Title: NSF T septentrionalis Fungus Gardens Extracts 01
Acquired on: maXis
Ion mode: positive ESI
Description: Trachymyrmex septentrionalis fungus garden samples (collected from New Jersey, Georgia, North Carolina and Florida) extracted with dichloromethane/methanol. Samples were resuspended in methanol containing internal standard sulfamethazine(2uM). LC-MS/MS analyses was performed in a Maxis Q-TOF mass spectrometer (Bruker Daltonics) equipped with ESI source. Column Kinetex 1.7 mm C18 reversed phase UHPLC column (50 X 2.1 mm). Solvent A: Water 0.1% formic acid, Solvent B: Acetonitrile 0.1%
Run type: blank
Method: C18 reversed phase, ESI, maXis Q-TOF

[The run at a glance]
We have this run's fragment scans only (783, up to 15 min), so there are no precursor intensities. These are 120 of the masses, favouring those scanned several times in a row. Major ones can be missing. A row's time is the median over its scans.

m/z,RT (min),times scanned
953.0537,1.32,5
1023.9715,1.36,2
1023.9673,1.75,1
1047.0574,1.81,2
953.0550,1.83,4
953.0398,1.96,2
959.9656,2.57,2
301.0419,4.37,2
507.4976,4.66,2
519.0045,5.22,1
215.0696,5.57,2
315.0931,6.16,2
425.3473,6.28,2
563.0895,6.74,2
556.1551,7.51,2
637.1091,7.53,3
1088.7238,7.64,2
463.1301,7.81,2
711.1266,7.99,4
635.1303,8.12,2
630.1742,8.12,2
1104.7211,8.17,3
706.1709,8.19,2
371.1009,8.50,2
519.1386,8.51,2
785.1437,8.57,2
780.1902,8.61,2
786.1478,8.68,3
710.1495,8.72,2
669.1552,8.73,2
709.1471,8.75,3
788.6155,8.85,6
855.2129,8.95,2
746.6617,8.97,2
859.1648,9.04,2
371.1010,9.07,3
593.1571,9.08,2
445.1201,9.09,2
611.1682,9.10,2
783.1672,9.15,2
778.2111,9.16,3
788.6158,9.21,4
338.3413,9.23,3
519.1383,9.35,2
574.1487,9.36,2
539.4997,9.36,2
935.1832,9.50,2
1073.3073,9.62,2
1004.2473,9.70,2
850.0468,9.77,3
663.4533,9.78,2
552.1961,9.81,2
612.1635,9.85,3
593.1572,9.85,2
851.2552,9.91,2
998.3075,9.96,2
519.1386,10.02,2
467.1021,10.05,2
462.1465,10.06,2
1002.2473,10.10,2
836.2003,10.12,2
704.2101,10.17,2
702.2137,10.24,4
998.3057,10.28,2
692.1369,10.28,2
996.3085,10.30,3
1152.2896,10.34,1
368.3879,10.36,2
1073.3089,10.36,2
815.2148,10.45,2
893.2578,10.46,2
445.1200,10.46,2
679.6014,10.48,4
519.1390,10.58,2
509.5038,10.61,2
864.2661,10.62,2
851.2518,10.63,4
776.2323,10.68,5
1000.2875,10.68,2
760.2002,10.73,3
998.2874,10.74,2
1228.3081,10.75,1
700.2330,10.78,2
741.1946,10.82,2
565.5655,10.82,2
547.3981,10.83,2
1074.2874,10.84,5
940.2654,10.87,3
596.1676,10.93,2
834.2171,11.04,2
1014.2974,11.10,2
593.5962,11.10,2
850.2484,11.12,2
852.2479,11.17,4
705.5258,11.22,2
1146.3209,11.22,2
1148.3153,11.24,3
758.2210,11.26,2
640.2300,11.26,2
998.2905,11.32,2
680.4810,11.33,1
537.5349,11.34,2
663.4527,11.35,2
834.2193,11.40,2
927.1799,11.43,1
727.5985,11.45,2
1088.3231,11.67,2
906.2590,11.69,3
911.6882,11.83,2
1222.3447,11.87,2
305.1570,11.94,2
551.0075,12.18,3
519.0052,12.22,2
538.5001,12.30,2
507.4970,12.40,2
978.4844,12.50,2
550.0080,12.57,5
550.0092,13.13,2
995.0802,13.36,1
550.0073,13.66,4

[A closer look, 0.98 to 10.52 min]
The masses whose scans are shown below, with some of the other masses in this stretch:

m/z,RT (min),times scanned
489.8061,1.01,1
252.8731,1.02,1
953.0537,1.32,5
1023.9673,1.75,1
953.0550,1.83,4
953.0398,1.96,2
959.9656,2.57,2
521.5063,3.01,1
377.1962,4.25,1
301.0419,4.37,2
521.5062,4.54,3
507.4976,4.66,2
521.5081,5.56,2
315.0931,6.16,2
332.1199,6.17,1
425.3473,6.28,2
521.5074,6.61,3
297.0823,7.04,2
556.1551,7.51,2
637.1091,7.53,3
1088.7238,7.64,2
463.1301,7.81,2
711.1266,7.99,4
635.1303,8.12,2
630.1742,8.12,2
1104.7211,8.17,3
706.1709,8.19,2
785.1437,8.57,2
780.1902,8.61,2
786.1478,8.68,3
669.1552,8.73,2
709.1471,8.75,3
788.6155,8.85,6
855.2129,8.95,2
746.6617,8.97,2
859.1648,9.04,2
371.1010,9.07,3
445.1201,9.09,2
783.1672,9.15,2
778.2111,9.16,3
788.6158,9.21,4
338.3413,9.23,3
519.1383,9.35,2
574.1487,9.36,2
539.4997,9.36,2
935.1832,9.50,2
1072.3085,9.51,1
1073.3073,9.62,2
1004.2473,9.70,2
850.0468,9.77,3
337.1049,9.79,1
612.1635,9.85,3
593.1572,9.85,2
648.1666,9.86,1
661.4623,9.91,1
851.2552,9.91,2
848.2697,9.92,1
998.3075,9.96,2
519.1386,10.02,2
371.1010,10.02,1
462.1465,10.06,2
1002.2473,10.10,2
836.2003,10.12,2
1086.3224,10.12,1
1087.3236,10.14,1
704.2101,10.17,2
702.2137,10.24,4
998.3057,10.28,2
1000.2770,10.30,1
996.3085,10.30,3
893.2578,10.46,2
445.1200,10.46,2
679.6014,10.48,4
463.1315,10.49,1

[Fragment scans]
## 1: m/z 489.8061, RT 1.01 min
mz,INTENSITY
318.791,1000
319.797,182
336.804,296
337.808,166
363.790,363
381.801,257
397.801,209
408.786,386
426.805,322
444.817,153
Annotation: Likely inorganic or metal-containing ion.

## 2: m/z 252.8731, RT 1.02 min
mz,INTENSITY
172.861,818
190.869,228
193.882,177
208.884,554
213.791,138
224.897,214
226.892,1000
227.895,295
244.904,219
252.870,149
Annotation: Likely inorganic or metal-containing ion.

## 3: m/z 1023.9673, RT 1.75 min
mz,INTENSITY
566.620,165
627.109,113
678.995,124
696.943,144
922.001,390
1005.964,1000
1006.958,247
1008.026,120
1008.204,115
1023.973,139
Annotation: Tentative composition C68H127O5+.

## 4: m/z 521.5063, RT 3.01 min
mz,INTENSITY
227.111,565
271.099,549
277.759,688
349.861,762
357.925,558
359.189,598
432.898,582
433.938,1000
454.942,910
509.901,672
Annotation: Likely inorganic or metal-containing ion.

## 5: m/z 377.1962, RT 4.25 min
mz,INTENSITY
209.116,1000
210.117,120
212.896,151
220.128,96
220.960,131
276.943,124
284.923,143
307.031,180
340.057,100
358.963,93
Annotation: Tentatively Bisphenol A bis(2,3-dihydroxypropyl) ether, CC(C)(c1ccc(OCC(O)CO)cc1)c1ccc(OCC(O)CO)cc1 (C21H28O6, [M+H]+).
Candidates for C21H28O6 [M+H]+, with the chance of each:
  Bisphenol A bis(2,3-dihydroxypropyl) ether, CC(C)(c1ccc(OCC(O)CO)cc1)c1ccc(OCC(O)CO)cc1, p=0.52
  something else, p=0.48
Peaks:
  209.116 C12H17O3+

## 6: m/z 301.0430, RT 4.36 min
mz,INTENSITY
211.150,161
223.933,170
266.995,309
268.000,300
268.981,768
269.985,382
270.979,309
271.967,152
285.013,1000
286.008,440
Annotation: Likely siloxane background ion.

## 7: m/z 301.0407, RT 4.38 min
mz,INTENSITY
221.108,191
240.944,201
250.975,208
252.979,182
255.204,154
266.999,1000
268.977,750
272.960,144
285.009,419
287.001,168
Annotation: Likely siloxane background ion. This scan alone may not settle the call.

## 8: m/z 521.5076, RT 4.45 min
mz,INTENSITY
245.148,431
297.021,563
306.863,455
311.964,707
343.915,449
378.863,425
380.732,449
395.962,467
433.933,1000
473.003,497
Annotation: Likely inorganic or metal-containing ion.

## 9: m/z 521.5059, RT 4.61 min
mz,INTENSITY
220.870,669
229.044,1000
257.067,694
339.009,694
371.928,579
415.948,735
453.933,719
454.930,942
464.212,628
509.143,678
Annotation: Likely inorganic or metal-containing ion.

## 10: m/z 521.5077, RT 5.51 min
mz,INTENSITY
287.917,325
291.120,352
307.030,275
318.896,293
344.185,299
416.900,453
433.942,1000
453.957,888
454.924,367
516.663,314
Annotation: Likely inorganic or metal-containing ion.

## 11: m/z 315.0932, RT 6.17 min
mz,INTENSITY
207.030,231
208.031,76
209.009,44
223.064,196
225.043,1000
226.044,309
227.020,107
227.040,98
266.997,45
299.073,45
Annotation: Likely siloxane background ion.

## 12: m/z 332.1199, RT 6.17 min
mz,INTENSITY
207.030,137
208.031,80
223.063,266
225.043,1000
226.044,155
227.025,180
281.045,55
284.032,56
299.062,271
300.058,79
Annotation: Likely siloxane background ion.

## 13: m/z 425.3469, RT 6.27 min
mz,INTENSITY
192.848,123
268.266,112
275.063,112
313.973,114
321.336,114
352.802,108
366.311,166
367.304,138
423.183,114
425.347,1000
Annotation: Tentative composition C23H45N4O3+. This scan alone may not settle the call.

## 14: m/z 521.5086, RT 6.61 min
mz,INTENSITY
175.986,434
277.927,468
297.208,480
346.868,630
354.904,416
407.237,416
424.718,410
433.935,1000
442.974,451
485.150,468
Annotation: Likely inorganic or metal-containing ion.

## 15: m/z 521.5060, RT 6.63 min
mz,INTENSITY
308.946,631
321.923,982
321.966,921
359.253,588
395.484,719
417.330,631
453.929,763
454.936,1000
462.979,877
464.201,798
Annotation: Likely inorganic or metal-containing ion.

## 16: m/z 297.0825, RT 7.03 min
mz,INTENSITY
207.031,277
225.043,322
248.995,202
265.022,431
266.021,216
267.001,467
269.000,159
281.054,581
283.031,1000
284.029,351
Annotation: Likely siloxane background ion. This scan alone may not settle the call.

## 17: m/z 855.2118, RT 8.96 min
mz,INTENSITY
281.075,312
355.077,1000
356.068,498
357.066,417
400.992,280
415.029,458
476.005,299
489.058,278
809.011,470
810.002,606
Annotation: Tentative composition C42H40NaO18+. This scan alone may not settle the call.
Peaks:
  356.068 C22H12O5+•
  489.058 C27H14NaO8+

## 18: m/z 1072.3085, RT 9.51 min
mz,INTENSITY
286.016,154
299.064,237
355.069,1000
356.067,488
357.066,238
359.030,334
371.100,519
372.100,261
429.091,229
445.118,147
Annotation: Likely siloxane background ion.

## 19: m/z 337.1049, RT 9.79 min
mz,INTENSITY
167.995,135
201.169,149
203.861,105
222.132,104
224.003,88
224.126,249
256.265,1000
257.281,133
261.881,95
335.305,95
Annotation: Tentative composition C20H17O5+. May be an in-source fragment. Some main peaks are unassigned, so the spectrum may be mixed.

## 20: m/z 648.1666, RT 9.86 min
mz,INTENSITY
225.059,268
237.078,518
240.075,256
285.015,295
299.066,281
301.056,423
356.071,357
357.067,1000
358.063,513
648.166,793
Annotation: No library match. Tentative formulas, best first: C28H30N3O15+, score 0.38.

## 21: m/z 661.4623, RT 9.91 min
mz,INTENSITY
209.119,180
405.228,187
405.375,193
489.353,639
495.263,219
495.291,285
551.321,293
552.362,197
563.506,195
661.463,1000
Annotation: Tentative composition C37H66NaO8+. This spectrum alone may not be enough to confirm it.

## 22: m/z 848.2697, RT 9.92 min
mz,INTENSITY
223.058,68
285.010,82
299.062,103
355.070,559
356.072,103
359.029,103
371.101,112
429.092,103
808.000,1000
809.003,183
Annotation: Likely siloxane background ion.

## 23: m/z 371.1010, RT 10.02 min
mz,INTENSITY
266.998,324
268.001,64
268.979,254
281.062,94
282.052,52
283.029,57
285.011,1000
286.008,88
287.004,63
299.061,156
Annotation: Likely siloxane background ion.

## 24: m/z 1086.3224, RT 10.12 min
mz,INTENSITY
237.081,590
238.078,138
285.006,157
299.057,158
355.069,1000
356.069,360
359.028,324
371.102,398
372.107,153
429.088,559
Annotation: Likely siloxane background ion.

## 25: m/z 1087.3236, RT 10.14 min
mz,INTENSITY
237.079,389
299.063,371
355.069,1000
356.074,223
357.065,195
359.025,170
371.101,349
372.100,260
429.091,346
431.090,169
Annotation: Likely siloxane background ion.

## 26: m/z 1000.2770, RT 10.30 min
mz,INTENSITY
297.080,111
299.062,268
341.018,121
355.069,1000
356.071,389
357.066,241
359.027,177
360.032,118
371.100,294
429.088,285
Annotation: Likely siloxane background ion.

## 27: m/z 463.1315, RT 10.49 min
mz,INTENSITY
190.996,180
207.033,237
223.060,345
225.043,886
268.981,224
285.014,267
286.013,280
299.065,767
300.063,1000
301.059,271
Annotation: Likely siloxane background ion.

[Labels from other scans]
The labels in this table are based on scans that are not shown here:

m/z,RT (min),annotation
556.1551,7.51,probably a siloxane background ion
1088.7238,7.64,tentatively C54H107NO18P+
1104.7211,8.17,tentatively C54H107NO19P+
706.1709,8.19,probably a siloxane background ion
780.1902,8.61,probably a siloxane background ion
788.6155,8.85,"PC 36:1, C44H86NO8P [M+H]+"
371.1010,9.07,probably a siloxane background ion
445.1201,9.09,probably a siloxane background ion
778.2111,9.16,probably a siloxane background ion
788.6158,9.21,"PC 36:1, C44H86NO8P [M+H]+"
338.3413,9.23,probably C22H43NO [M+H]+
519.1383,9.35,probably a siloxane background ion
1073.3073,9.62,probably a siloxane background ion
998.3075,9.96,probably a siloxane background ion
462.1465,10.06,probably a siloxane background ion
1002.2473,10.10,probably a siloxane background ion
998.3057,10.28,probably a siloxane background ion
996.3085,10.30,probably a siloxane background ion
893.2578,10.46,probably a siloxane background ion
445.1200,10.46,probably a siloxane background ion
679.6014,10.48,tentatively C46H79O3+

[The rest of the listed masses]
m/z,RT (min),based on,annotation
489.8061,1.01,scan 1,probably an inorganic or metal-containing ion
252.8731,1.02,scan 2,probably an inorganic or metal-containing ion
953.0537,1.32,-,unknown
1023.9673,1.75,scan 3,tentatively C68H127O5+
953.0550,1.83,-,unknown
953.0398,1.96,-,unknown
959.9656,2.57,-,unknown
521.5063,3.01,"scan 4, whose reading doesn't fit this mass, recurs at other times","unknown (perhaps background, or a peak's tail)"
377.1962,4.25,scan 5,"tentatively Bisphenol A bis(2,3-dihydroxypropyl) ether, C21H28O6 [M+H]+, usually a lab contaminant"
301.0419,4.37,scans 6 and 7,probably a siloxane background ion
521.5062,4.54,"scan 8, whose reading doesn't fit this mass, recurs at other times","unknown (perhaps background, or a peak's tail)"
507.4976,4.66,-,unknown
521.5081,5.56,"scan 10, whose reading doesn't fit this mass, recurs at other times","unknown (perhaps background, or a peak's tail)"
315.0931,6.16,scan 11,probably a siloxane background ion
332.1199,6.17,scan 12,probably a siloxane background ion
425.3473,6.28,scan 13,tentatively C23H45N4O3+
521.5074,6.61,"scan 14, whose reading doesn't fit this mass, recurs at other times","unknown (perhaps background, or a peak's tail)"
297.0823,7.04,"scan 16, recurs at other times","probably a siloxane background ion (perhaps background, or a peak's tail)"
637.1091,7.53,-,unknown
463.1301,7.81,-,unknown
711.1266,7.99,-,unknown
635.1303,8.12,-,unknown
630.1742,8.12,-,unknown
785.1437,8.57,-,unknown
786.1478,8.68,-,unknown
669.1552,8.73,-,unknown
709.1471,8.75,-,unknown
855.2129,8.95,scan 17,tentatively C42H40NaO18+
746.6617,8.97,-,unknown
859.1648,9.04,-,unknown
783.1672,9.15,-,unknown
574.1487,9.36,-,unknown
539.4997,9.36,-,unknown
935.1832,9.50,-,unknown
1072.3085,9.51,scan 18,probably a siloxane background ion
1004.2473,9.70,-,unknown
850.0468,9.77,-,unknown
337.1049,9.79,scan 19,tentatively C20H17O5+ (the spectrum may be mixed)
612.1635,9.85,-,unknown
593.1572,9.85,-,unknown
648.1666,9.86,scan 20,unknown
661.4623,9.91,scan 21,tentatively C37H66NaO8+
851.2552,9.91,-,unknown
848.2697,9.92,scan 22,probably a siloxane background ion
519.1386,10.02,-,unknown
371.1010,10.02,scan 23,probably a siloxane background ion
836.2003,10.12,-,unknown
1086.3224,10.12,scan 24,probably a siloxane background ion
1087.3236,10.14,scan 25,probably a siloxane background ion
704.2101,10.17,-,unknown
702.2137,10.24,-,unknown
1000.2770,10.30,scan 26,probably a siloxane background ion
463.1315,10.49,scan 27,probably a siloxane background ion